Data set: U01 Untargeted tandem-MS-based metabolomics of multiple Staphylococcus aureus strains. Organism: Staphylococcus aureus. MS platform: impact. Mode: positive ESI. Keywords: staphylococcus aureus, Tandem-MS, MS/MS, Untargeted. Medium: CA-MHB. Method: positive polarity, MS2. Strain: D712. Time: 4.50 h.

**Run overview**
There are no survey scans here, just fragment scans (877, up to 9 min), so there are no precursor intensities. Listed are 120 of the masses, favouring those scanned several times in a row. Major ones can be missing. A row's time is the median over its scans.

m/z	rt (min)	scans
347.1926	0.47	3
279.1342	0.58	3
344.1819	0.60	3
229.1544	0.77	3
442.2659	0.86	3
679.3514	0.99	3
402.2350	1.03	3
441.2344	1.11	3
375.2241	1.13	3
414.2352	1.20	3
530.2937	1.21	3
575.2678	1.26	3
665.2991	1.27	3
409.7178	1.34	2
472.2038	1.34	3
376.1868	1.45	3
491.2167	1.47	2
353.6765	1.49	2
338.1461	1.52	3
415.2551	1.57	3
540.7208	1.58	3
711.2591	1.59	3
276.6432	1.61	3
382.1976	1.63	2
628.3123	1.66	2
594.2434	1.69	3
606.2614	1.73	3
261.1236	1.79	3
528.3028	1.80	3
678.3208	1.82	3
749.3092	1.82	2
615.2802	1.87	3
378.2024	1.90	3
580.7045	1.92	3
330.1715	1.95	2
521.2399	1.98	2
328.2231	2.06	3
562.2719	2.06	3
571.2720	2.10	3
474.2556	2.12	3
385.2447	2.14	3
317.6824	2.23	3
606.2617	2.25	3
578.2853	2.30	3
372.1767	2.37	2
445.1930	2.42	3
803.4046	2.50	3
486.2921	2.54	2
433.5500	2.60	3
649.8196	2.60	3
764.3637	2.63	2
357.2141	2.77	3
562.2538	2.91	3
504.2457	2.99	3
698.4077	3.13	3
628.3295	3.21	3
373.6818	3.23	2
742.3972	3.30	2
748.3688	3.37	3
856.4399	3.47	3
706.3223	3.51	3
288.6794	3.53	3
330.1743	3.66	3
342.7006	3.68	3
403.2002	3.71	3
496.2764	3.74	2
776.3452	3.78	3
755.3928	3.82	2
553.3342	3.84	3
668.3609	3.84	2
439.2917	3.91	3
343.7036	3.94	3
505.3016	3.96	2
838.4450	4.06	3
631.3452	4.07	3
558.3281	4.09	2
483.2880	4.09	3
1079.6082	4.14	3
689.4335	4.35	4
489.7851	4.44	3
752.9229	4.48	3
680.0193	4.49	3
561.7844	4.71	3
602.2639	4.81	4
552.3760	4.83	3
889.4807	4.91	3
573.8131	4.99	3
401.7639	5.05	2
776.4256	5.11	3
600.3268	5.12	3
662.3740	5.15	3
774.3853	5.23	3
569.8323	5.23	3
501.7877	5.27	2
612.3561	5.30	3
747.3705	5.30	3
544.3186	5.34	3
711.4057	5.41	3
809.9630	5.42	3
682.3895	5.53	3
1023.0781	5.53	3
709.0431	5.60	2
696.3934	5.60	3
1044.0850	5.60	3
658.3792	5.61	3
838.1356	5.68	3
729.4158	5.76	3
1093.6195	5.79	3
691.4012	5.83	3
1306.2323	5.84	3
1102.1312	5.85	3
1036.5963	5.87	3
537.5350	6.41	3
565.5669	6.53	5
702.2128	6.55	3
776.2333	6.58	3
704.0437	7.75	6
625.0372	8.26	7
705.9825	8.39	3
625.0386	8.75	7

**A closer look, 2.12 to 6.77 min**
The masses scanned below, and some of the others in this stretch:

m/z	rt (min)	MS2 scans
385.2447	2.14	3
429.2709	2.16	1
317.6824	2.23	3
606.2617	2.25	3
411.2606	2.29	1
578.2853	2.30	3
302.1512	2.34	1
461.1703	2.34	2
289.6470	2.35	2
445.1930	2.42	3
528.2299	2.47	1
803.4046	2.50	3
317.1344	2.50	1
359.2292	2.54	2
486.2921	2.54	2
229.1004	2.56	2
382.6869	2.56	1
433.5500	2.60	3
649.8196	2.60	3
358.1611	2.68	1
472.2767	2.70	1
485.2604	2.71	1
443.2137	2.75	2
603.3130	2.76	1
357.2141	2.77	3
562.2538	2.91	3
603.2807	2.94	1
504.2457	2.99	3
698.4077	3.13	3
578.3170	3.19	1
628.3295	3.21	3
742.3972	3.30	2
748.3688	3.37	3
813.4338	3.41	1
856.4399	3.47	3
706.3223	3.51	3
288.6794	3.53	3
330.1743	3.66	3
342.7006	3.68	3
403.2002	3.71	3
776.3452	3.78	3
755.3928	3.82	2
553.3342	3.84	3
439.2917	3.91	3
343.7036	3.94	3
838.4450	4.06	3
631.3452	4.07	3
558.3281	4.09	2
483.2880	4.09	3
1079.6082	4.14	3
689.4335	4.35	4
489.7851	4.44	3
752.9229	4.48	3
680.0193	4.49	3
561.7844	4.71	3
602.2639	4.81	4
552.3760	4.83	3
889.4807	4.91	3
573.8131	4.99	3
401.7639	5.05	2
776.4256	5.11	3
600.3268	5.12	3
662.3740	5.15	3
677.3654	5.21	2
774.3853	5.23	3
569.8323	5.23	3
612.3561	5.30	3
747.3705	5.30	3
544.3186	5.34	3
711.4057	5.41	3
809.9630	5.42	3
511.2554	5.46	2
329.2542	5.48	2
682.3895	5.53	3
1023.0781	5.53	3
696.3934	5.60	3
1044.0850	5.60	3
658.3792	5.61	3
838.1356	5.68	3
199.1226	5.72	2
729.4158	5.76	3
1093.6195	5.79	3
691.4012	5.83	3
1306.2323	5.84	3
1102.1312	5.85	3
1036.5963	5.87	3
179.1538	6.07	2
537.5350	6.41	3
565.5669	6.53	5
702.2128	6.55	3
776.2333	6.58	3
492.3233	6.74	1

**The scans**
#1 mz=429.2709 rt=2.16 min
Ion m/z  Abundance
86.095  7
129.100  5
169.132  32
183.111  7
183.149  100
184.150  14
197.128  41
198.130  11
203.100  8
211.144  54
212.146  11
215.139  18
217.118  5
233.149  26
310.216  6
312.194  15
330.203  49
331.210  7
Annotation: The ion is C20H37N4O6+. (p = 1.00). Likely class: Polypeptides.
Assigned peaks: 169.132 = C9H17N2O+ | 183.111 = C9H15N2O2+ | 183.149 = C10H19N2O+ | 197.128 = C10H17N2O2+ | 203.100 = C8H15N2O4+ | 211.144 = C11H19N2O2+ | 215.139 = C10H19N2O3+ | 217.118 = C9H17N2O4+ | 233.149 = C10H21N2O4+ (C10H16N2O2 lost)

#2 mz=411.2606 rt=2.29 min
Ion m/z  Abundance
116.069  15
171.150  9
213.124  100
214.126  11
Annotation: [M+H]+ of C20H34N4O5; probably CC(C)C(N)C(=O)NC(C(=O)N1CCCC1C(=O)N1CCCC1C(=O)O)C(C)C or a near isomer. (p = 0.78). Likely class: Polypeptides.
Assigned peaks: 213.124 = C10H17N2O3+ (C10H18N2O2 lost)

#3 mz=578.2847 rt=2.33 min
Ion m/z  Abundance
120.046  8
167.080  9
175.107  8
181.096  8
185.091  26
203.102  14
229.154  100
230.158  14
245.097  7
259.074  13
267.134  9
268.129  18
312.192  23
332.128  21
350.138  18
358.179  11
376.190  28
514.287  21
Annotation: C24H44N5O9S+; most likely C24H43N5O9S as [M+H]+. No structure assigned. (p = 0.87).
Assigned peaks: 120.046 = C4H10NOS+ | 167.080 = C8H11N2O2+ | 175.107 = C7H15N2O3+ | 181.096 = C9H13N2O2+ | 185.091 = C8H13N2O3+ | 203.102 = C8H15N2O4+ | 229.154 = C11H21N2O3+ | 332.128 = C13H22N3O5S+ | 350.138 = C13H24N3O6S+

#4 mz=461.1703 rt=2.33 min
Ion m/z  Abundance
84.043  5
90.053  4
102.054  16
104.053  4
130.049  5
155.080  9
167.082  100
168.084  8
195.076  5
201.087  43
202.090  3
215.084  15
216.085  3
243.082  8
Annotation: Tentative composition C18H29N4O8S+. (p = 0.85).
Assigned peaks: 84.043 = C4H6NO+ | 102.054 = C4H8NO2+ | 130.049 = C5H8NO3+ | 155.080 = C7H11N2O2+ | 167.082 = C8H11N2O2+ | 195.076 = C9H11N2O3+ | 201.087 = C8H13N2O4+

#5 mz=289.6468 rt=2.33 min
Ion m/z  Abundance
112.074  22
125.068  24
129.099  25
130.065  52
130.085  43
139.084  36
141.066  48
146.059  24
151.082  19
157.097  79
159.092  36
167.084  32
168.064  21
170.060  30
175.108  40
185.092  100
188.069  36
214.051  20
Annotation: No confident formula. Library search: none.

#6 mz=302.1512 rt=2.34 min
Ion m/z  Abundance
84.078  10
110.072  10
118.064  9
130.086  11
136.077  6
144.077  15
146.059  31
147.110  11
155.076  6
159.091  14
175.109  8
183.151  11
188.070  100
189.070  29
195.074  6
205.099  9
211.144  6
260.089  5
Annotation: Tentative composition C16H20N3O3+. A better scan would help confirm this. (p = 0.75).
Assigned peaks: 118.064 = C8H8N+ (C8H12N2O3 lost) | 130.086 = C6H12NO2+ (C10H8N2O lost) | 146.059 = C9H8NO+ (C7H12N2O2 lost) | 159.091 = C10H11N2+ (C6H9NO3 lost) | 188.070 = C11H10NO2+ (C5H10N2O lost) | 195.074 = C9H11N2O3+ (C7H9N lost)

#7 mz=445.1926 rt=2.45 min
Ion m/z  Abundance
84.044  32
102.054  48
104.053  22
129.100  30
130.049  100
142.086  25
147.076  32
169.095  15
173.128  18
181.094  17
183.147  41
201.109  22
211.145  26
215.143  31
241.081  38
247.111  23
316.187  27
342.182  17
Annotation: By mass alone: 130.049 C5H8NO3+, 102.054 C4H8NO2+, 84.044 C4H6NO+. Often a marker: 84.044 (glutamate or glutamine fragment); isomers are possible. No confident formula. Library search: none.

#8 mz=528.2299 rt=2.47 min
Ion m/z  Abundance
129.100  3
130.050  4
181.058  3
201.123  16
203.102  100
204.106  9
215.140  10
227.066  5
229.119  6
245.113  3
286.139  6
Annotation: Tentative composition C22H34N5O10+. (p = 0.73).
Assigned peaks: 201.123 = C9H17N2O3+ | 203.102 = C8H15N2O4+ | 227.066 = C9H11N2O5+ | 286.139 = C12H20N3O5+

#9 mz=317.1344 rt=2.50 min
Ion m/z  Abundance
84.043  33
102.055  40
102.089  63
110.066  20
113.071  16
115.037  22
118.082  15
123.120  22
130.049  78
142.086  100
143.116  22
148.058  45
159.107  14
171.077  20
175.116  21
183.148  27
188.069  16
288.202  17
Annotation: C13H21N2O7+; most likely C13H20N2O7 as [M+H]+. No structure assigned. (p = 0.90). Likely class: Carboxylic acids and derivatives. A better scan would help confirm this.
Assigned peaks: 84.043 = C4H6NO+ | 102.055 = C4H8NO2+ | 113.071 = C5H9N2O+ | 130.049 = C5H8NO3+ (C8H13NO4 lost) | 142.086 = C7H12NO2+ (C6H9NO5 lost) | 143.116 = C7H15N2O+ (C6H6O6 lost) | 148.058 = C5H10NO4+ (C8H11NO3 lost) | 183.148 = C10H19N2O+ (C3H2O6 lost) | 188.069 = C11H10NO2+

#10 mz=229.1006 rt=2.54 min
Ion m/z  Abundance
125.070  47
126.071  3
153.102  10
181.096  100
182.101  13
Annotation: [M+H]+ of C10H16N2O2S; a weak lead is cyclo(methionylpropyl), CSCCC1NC(=O)C2CCCN2C1=O or something close to it. (p = 0.60).
Assigned peaks: 125.070 = C6H9N2O+ (C4H8OS lost) | 153.102 = C8H13N2O+ (C2H4OS lost) | 181.096 = C9H13N2O2+ (CH4S lost)

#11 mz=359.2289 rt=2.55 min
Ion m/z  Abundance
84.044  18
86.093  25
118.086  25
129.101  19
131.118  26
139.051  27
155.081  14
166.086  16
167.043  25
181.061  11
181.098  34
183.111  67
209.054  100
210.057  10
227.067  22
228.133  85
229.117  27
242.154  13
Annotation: C16H31N4O5+; most likely C16H30N4O5 as [M+H]+. No structure assigned. (p = 0.93). Likely class: Carboxylic acids and derivatives.
Assigned peaks: 84.044 = C4H6NO+ | 118.086 = C5H12NO2+ | 129.101 = C6H13N2O+ | 131.118 = C6H15N2O+ | 155.081 = C7H11N2O2+ | 166.086 = C9H12NO2+ (C7H19N3O3 lost) | 167.043 = C7H7N2O3+ | 181.061 = C8H9N2O3+ | 183.111 = C9H15N2O2+ (C7H16N2O3 lost) | 228.133 = C10H18N3O3+ (C6H13NO2 lost) | 229.117 = C10H17N2O4+ (C6H14N2O lost)
Possible structures for C16H30N4O5 [M+H]+ (probability): Ile-Gln-Val, CCC(C)C(N)C(=O)NC(CCC(N)=O)C(=O)NC(C(=O)O)C(C)C: 7% | Leu-Gln-Val, CC(C)CC(N)C(=O)NC(CCC(N)=O)C(=O)NC(C(=O)O)C(C)C: 4% | other: 89%

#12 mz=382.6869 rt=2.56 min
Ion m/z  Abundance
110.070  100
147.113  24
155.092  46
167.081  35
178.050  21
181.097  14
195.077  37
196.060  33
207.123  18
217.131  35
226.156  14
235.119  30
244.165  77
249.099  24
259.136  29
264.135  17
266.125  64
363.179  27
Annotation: No confident formula. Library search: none.

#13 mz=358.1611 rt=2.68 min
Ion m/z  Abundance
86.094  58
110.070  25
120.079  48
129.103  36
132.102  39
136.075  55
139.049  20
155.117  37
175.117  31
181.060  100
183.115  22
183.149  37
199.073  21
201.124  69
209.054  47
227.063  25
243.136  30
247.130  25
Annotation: Tentative composition C15H24N3O7+. A better scan would help confirm this. (p = 0.75).
Assigned peaks: 110.070 = C5H8N3+ | 120.079 = C8H10N+ | 129.103 = C6H13N2O+ | 132.102 = C6H14NO2+ | 136.075 = C8H10NO+ | 139.049 = C6H7N2O2+ | 155.117 = C8H15N2O+ | 181.060 = C8H9N2O3+ (C7H15NO4 lost) | 183.115 = C14H15+ | 183.149 = C10H19N2O+ (C5H5NO6 lost) | 199.073 = C13H11O2+ | 209.054 = C9H9N2O4+ (C6H15NO3 lost)

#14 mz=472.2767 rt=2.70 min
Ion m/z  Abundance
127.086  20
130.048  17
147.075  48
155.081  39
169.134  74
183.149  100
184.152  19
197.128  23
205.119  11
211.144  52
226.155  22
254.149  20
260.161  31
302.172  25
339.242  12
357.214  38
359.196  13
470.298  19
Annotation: C21H38N5O7+; most likely C21H37N5O7 as [M+H]+. No structure assigned. (p = 0.80). Likely class: Polypeptides.
Assigned peaks: 127.086 = C6H11N2O+ | 130.048 = C5H8NO3+ | 147.075 = C5H11N2O3+ | 155.081 = C7H11N2O2+ | 169.134 = C9H17N2O+ | 183.149 = C10H19N2O+ | 197.128 = C10H17N2O2+ | 205.119 = C8H17N2O4+ | 211.144 = C11H19N2O2+ | 226.155 = C11H20N3O2+ | 254.149 = C12H20N3O3+ | 302.172 = C18H24NO3+ | 359.196 = C20H27N2O4+

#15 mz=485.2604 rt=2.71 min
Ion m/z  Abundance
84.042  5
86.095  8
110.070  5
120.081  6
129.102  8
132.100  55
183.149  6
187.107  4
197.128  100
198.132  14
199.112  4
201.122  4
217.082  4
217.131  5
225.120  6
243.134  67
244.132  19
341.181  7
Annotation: The ion is C22H37N4O8+. A better scan would help confirm this. (p = 0.94).
Assigned peaks: 86.095 = C5H12N+ | 110.070 = C5H8N3+ | 120.081 = C8H10N+ | 129.102 = C6H13N2O+ | 132.100 = C6H14NO2+ | 183.149 = C10H19N2O+ | 197.128 = C10H17N2O2+ | 201.122 = C9H17N2O3+ | 217.131 = C13H17N2O+ | 243.134 = C11H19N2O4+ | 244.132 = C15H18NO2+

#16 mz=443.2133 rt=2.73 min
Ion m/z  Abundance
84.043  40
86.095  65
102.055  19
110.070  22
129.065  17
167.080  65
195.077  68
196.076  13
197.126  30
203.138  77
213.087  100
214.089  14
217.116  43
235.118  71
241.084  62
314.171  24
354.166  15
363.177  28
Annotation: Tentative composition C19H31N4O8+. (p = 0.80).
Assigned peaks: 86.095 = C5H12N+ | 102.055 = C4H8NO2+ | 110.070 = C5H8N3+ | 129.065 = C5H9N2O2+ | 167.080 = C8H11N2O2+ | 195.077 = C9H11N2O3+ | 196.076 = C13H10NO+ | 197.126 = C10H17N2O2+ | 203.138 = C9H19N2O3+ | 213.087 = C9H13N2O4+ | 217.116 = C9H17N2O4+ | 241.084 = C15H13O3+ | 314.171 = C14H24N3O5+ (C5H7NO3 lost) | 354.166 = C16H24N3O6+ (C3H7NO2 lost)

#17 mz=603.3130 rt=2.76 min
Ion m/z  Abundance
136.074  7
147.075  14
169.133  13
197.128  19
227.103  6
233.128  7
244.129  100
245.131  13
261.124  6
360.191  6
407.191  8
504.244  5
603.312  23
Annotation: [M+H]+ of C29H42N6O8; probably CC(C)C(N)C(=O)N1CCCC1C(=O)NC(Cc1ccc(O)cc1)C(=O)N1CCCC1C(=O)NC(CCC(N)=O)C(=O)O or a near isomer. (p = 0.80). Likely class: Polypeptides.
Assigned peaks: 147.075 = C5H11N2O3+ | 169.133 = C9H17N2O+ | 197.128 = C10H17N2O2+ | 233.128 = C13H17N2O2+ | 244.129 = C10H18N3O4+ | 261.124 = C14H17N2O3+ | 407.191 = C19H27N4O6+ (C10H16N2O2 lost) | 504.244 = C24H34N5O7+ (C5H9NO lost) | 603.312 = C29H43N6O8+ precursor

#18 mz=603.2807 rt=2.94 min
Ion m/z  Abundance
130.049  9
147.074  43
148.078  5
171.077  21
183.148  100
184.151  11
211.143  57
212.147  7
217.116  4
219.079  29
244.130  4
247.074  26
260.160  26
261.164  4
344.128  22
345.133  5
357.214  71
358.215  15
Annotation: C25H43N6O9S+; most likely C25H42N6O9S as [M+H]+. No structure assigned. (p = 0.97).
Assigned peaks: 130.049 = C5H8NO3+ | 171.077 = C7H11N2O3+ | 183.148 = C10H19N2O+ | 211.143 = C11H19N2O2+ | 344.128 = C14H22N3O5S+
Possible structures for C25H42N6O9S [M+H]+ (probability): CSCCC(NC(=O)C(N)CC(=O)O)C(=O)N1CCCC1C(=O)NC(CC(C)C)C(=O)NC(CCC(N)=O)C(=O)O (in silico): 7% | CCC(C)C(NC(=O)C1CCCN1C(=O)C(CCSC)NC(=O)C(N)CC(=O)O)C(=O)NC(CCC(N)=O)C(=O)O (in silico): 4% | other: 89%

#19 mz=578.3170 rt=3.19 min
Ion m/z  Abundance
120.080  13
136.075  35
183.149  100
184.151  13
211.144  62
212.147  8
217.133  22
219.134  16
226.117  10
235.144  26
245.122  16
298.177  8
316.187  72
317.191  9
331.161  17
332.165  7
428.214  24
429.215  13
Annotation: C28H44N5O8+; most likely C28H43N5O8 as [M+H]+. No structure assigned. (p = 0.95).
Assigned peaks: 120.080 = C8H10N+ | 136.075 = C8H10NO+ | 183.149 = C10H19N2O+ | 211.144 = C11H19N2O2+ | 217.133 = C13H17N2O+ | 219.134 = C9H19N2O4+ | 226.117 = C10H16N3O3+ | 235.144 = C13H19N2O2+ | 245.122 = C9H17N4O4+ | 331.161 = C13H23N4O6+ | 429.215 = C27H29N2O3+

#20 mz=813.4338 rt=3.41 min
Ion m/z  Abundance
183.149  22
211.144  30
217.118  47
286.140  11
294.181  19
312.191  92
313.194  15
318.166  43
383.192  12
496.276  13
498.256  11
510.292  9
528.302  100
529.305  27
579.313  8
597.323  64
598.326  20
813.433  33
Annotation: C36H61N8O13+; most likely C36H60N8O13 as [M+H]+. No structure assigned. (p = 0.92).
Assigned peaks: 183.149 = C10H19N2O+ | 211.144 = C11H19N2O2+ | 813.433 = C36H61N8O13+ precursor

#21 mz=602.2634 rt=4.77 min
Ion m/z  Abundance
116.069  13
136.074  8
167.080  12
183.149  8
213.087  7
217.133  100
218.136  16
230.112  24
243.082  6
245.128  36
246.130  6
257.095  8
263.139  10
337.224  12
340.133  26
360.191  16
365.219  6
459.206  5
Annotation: C29H40N5O7S+; most likely C29H39N5O7S as [M+H]+. No structure assigned. (p = 0.94).
Assigned peaks: 136.074 = C8H10NO+ | 167.080 = C8H11N2O2+ | 183.149 = C10H19N2O+ | 213.087 = C9H13N2O4+ | 217.133 = C13H17N2O+ | 230.112 = C9H16N3O4+ | 243.082 = C15H15OS+ | 245.128 = C14H17N2O2+
Possible structures for C29H39N5O7S [M+H]+ (probability): CSCCC(NC(=O)C1CCC(=O)N1)C(=O)N1CCCC1C(=O)NC(Cc1ccccc1)C(=O)N1CCCC1C(=O)O (in silico): 22% | other: 78%

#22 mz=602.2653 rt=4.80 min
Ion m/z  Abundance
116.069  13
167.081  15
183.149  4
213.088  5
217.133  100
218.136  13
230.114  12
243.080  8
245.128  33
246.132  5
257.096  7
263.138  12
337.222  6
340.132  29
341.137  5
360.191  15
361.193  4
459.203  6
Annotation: C29H40N5O7S+; most likely C29H39N5O7S as [M+H]+. No structure assigned. (p = 0.96).
Assigned peaks: 116.069 = C5H10NO2+ | 167.081 = C8H11N2O2+ | 217.133 = C13H17N2O+ | 245.128 = C14H17N2O2+ | 263.138 = C14H19N2O3+
Possible structures for C29H39N5O7S [M+H]+ (probability): CSCCC(NC(=O)C1CCC(=O)N1)C(=O)N1CCCC1C(=O)NC(Cc1ccccc1)C(=O)N1CCCC1C(=O)O (in silico): 22% | other: 78%

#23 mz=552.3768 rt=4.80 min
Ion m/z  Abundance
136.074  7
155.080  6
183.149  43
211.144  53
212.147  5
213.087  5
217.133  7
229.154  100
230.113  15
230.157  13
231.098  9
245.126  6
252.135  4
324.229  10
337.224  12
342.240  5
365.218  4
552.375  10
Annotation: C28H50N5O6+; most likely C28H49N5O6 as [M+H]+. No structure assigned. (p = 0.90).
Assigned peaks: 136.074 = C8H10NO+ | 155.080 = C7H11N2O2+ | 183.149 = C10H19N2O+ | 211.144 = C11H19N2O2+ | 213.087 = C9H13N2O4+ | 217.133 = C13H17N2O+ | 229.154 = C11H21N2O3+ | 230.113 = C9H16N3O4+ | 245.126 = C14H17N2O2+ | 324.229 = C17H30N3O3+ | 337.224 = C17H29N4O3+ | 365.218 = C18H29N4O4+ (C10H21NO2 lost) | 552.375 = C28H50N5O6+ precursor
Possible structures for C28H49N5O6 [M+H]+ (probability): CC(C)CC(N)C(=O)N1CCCC1C(=O)NC(CC(C)C)C(=O)N1CCCC1C(=O)NC(CC(C)C)C(=O)O: 11% | CCC(C)C(N)C(=O)N1CCCC1C(=O)NC(C(=O)N1CCCC1C(=O)NC(C(=O)O)C(C)CC)C(C)CC (in silico): 4% | other: 85%

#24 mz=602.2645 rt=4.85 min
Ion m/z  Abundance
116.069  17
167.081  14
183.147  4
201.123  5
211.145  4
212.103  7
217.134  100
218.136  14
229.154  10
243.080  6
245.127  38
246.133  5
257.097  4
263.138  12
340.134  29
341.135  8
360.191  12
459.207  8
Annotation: C29H40N5O7S+; most likely C29H39N5O7S as [M+H]+. No structure assigned. (p = 0.96).
Assigned peaks: 116.069 = C5H10NO2+ | 167.081 = C8H11N2O2+ | 201.123 = C9H17N2O3+ | 212.103 = C9H14N3O3+ | 229.154 = C11H21N2O3+ | 245.127 = C14H17N2O2+ | 263.138 = C14H19N2O3+ | 340.134 = C20H22NO2S+
Possible structures for C29H39N5O7S [M+H]+ (probability): CSCCC(NC(=O)C1CCC(=O)N1)C(=O)N1CCCC1C(=O)NC(Cc1ccccc1)C(=O)N1CCCC1C(=O)O (in silico): 22% | other: 78%

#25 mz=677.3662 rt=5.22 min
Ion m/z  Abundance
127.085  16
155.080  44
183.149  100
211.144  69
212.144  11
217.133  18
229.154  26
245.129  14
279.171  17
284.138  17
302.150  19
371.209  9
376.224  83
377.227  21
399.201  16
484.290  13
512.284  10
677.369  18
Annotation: C36H49N6O7+; most likely C36H48N6O7 as [M+H]+. No structure assigned. (p = 0.97). Likely class: Polypeptides.
Assigned peaks: 155.080 = C7H11N2O2+ | 183.149 = C10H19N2O+ | 211.144 = C11H19N2O2+ | 217.133 = C13H17N2O+ | 229.154 = C11H21N2O3+ | 245.129 = C14H17N2O2+ | 284.138 = C16H18N3O2+ | 371.209 = C25H27N2O+ | 677.369 = C36H49N6O7+ precursor

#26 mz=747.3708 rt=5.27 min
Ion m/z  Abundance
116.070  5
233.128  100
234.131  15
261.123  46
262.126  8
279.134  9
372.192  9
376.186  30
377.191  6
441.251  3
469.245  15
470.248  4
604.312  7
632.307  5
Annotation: C39H51N6O9+; most likely C39H50N6O9 as [M+H]+. No structure assigned. (p = 0.96). Likely class: Polypeptides.
Assigned peaks: 116.070 = C5H10NO2+ | 233.128 = C13H17N2O2+ | 261.123 = C14H17N2O3+ | 632.307 = C34H42N5O7+ (C5H9NO2 lost)

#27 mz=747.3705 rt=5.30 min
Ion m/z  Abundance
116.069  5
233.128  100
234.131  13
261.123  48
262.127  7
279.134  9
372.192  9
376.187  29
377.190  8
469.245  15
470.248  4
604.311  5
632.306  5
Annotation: C39H51N6O9+; most likely C39H50N6O9 as [M+H]+. No structure assigned. (p = 0.96). Likely class: Polypeptides.
Assigned peaks: 116.069 = C5H10NO2+ | 233.128 = C13H17N2O2+ | 261.123 = C14H17N2O3+ | 632.306 = C34H42N5O7+ (C5H9NO2 lost)

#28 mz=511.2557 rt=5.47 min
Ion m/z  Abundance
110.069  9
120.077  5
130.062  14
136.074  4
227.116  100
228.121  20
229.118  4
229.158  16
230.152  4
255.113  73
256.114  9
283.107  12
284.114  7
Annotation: C27H35N4O6+; most likely C27H34N4O6 as [M+H]+. No structure assigned. (p = 0.92).
Assigned peaks: 110.069 = C5H8N3+ | 227.116 = C14H15N2O+ | 229.158 = C16H21O+ | 230.152 = C15H20NO+ | 255.113 = C15H15N2O2+ | 283.107 = C16H15N2O3+

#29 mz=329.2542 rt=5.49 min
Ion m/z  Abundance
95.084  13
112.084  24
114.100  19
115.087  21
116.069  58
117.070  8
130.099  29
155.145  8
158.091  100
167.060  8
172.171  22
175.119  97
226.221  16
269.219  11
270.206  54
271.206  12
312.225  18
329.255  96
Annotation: Neutral formula C16H32N4O3 ([M+H]+); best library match C10:0 N-Acyl Arginine, SMILES CCCCCCCCCC(=O)NC(CCCN=C(N)N)C(=O)O.
Assigned peaks: 95.084 = C7H11+ | 115.087 = C5H11N2O+ | 116.069 = C5H10NO2+ | 158.091 = C6H12N3O2+ (C10H21NO lost) | 175.119 = C6H15N4O2+ (C10H18O lost) | 269.219 = C15H29N2O2+ (CH4N2O lost) | 270.206 = C15H28NO3+ (CH5N3 lost) | 312.225 = C16H30N3O3+ (NH3 lost) | 329.255 = C16H33N4O3+ precursor

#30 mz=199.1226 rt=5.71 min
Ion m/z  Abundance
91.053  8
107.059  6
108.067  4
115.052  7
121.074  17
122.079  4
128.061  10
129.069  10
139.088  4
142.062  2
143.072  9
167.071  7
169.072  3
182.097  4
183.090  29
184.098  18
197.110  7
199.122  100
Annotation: C13H15N2+; most likely C13H14N2 as [M+H]+. No structure assigned. (p = 0.93).
Assigned peaks: 91.053 = C7H7+ (C6H8N2 lost) | 107.059 = C6H7N2+ (C7H8 lost) | 121.074 = C7H9N2+ (C6H6 lost) | 129.069 = C10H9+ (C3H6N2 lost) | 182.097 = C13H12N+ (NH3 lost) | 183.090 = C12H11N2+ (CH4 lost) | 199.122 = C13H15N2+ precursor
Possible structures for C13H14N2 [M+H]+ (probability): 3-benzyl-2,5-dimethylpyrazine, Cc1cnc(C)c(Cc2ccccc2)n1: 15% | 2-benzyl-3,5-dimethylpyrazine, Cc1cnc(Cc2ccccc2)c(C)n1: 7% | 5-benzyl-2,3-dimethylpyrazine, Cc1ncc(Cc2ccccc2)nc1C: 7% | other: 71%

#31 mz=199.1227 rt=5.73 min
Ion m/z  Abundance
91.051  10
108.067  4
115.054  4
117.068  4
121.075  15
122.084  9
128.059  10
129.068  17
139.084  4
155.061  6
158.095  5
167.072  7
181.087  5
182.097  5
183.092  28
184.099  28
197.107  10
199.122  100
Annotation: C13H15N2+; most likely C13H14N2 as [M+H]+. No structure assigned. (p = 0.92).
Assigned peaks: 115.054 = C9H7+ (C4H8N2 lost) | 117.068 = C9H9+ (C4H6N2 lost) | 121.075 = C7H9N2+ (C6H6 lost) | 129.068 = C10H9+ (C3H6N2 lost) | 155.061 = C10H7N2+ (C3H8 lost) | 158.095 = C11H12N+ (C2H3N lost) | 182.097 = C13H12N+ (NH3 lost) | 183.092 = C12H11N2+ (CH4 lost) | 199.122 = C13H15N2+ precursor
Possible structures for C13H14N2 [M+H]+ (probability): 3-benzyl-2,5-dimethylpyrazine, Cc1cnc(C)c(Cc2ccccc2)n1: 15% | 2-benzyl-3,5-dimethylpyrazine, Cc1cnc(Cc2ccccc2)c(C)n1: 7% | 5-benzyl-2,3-dimethylpyrazine, Cc1ncc(Cc2ccccc2)nc1C: 7% | other: 71%

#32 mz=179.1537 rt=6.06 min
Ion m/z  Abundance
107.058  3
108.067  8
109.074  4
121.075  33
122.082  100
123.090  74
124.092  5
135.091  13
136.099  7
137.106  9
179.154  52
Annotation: C11H19N2+; most likely C11H18N2 as [M+H]+. No structure assigned. (p = 0.99).
Assigned peaks: 121.075 = C7H9N2+ (C4H10 lost) | 123.090 = C7H11N2+ (C4H8 lost) | 135.091 = C8H11N2+ (C3H8 lost) | 137.106 = C8H13N2+ (C3H6 lost) | 179.154 = C11H19N2+ precursor
Possible structures for C11H18N2 [M+H]+ (probability): Cc1cnc(C)c(CCC(C)C)n1: 48% | 3,5-dimethyl-2-(3-methylbutyl)pyrazine, Cc1cnc(CCC(C)C)c(C)n1: 12% | 5-Isopentyl-2,3-dimethylpyrazine, Cc1ncc(CCC(C)C)nc1C: 4% | other: 36%

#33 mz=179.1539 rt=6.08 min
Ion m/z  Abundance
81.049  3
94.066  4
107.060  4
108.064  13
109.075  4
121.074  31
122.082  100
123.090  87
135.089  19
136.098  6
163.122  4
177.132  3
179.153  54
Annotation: C11H19N2+; most likely C11H18N2 as [M+H]+. No structure assigned. (p = 0.98). Likely class: Diazines.
Assigned peaks: 94.066 = C6H8N+ (C5H11N lost) | 109.075 = C6H9N2+ (C5H10 lost) | 121.074 = C7H9N2+ (C4H10 lost) | 123.090 = C7H11N2+ (C4H8 lost) | 163.122 = C10H15N2+ (CH4 lost) | 179.153 = C11H19N2+ precursor
Possible structures for C11H18N2 [M+H]+ (probability): Cc1cnc(C)c(CCC(C)C)n1: 48% | 3,5-dimethyl-2-(3-methylbutyl)pyrazine, Cc1cnc(CCC(C)C)c(C)n1: 12% | 5-Isopentyl-2,3-dimethylpyrazine, Cc1ncc(CCC(C)C)nc1C: 4% | other: 36%

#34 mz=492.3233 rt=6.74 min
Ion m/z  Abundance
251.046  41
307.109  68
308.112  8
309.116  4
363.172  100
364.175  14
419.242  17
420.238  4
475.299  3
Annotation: The ion is C28H47NO4P+. Another ion of the same compound would help confirm this. (p = 0.93).
Assigned peaks: 307.109 = C16H20O4P+ (C12H27N lost) | 363.172 = C20H28O4P+ (C8H19N lost)

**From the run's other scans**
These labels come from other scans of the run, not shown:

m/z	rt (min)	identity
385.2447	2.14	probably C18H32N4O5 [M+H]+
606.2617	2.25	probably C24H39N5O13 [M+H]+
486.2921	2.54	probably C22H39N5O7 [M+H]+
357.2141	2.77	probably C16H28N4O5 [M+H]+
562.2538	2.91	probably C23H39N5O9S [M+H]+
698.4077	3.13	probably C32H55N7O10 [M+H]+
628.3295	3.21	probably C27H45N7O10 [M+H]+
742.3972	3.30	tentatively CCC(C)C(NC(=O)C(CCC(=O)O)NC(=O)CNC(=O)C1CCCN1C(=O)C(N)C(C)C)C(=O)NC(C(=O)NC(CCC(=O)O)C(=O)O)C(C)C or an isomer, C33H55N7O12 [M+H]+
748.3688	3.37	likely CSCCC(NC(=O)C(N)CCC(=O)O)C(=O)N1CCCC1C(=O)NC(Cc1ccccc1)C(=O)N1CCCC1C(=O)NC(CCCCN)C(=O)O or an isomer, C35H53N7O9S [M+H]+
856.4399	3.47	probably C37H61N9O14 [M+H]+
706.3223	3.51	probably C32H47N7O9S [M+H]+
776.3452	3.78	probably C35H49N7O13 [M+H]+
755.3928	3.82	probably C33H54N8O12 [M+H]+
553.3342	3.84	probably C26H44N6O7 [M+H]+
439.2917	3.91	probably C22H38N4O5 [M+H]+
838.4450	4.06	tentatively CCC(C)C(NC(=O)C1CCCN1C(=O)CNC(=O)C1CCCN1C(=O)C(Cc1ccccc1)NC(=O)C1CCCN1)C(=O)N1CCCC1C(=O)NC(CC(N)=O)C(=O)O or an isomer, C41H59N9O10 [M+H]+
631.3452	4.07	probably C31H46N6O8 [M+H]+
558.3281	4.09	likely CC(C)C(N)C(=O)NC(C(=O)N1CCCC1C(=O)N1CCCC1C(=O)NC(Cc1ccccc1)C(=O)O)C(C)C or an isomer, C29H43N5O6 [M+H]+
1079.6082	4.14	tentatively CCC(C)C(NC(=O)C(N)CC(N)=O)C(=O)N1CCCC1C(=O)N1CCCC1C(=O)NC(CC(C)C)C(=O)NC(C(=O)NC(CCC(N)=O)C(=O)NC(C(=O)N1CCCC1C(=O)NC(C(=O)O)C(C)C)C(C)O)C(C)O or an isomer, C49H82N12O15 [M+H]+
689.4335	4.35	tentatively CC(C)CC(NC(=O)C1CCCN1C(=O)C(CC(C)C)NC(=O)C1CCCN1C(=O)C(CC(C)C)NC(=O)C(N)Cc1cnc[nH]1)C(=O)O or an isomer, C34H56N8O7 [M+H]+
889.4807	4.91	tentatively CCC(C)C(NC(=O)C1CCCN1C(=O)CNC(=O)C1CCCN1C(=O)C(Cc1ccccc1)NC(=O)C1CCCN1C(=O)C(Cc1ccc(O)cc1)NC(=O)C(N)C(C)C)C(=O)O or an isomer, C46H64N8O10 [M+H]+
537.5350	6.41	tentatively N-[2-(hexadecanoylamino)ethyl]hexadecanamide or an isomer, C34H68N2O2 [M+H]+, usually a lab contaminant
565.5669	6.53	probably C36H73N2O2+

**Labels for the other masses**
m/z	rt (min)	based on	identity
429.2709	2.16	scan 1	C20H37N4O6+
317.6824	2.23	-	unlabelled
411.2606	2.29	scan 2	likely CC(C)C(N)C(=O)NC(C(=O)N1CCCC1C(=O)N1CCCC1C(=O)O)C(C)C or an isomer, C20H34N4O5 [M+H]+
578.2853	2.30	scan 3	probably C24H43N5O9S [M+H]+
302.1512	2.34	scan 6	tentatively C16H20N3O3+
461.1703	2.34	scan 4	tentatively C18H29N4O8S+
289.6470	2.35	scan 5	unlabelled
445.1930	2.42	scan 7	unlabelled
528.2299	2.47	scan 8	tentatively C22H34N5O10+
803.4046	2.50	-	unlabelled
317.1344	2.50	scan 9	probably C13H20N2O7 [M+H]+
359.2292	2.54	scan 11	probably C16H30N4O5 [M+H]+
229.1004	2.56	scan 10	tentatively cyclo(methionylpropyl) or an isomer, C10H16N2O2S [M+H]+
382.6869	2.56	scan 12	unlabelled
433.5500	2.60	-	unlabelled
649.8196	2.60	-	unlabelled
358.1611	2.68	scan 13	tentatively C15H24N3O7+
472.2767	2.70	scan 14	probably C21H37N5O7 [M+H]+
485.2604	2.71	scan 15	probably C22H37N4O8+
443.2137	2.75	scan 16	tentatively C19H31N4O8+
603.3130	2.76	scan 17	likely CC(C)C(N)C(=O)N1CCCC1C(=O)NC(Cc1ccc(O)cc1)C(=O)N1CCCC1C(=O)NC(CCC(N)=O)C(=O)O or an isomer, C29H42N6O8 [M+H]+
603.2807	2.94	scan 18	probably C25H42N6O9S [M+H]+
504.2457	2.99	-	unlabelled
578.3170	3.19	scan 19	probably C28H43N5O8 [M+H]+
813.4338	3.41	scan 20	probably C36H60N8O13 [M+H]+
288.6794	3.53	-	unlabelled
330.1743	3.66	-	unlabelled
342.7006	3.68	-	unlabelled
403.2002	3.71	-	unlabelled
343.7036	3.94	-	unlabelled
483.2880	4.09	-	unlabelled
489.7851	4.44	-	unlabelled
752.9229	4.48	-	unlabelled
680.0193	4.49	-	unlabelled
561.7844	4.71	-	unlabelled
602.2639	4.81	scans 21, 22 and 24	probably C29H39N5O7S [M+H]+
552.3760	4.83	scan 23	probably C28H49N5O6 [M+H]+
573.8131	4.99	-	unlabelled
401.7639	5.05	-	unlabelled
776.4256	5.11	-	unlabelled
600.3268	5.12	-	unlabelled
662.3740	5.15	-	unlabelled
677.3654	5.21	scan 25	probably C36H48N6O7 [M+H]+
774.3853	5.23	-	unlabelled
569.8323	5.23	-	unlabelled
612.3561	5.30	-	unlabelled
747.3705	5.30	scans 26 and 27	probably C39H50N6O9 [M+H]+
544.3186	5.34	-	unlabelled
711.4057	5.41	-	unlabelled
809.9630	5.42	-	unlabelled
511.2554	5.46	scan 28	probably C27H34N4O6 [M+H]+
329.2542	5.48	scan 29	putatively C10:0 N-Acyl Arginine, C16H32N4O3 [M+H]+
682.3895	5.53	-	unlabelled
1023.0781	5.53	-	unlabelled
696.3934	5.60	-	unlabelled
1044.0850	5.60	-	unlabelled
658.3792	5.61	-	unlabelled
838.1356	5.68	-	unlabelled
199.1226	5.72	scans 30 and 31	probably C13H14N2 [M+H]+
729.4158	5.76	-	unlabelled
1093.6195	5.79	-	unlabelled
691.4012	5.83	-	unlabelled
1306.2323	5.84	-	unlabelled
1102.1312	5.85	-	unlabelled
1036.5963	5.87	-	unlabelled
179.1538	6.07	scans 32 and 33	probably C11H18N2 [M+H]+
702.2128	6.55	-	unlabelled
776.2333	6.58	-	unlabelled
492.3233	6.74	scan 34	probably C28H47NO4P+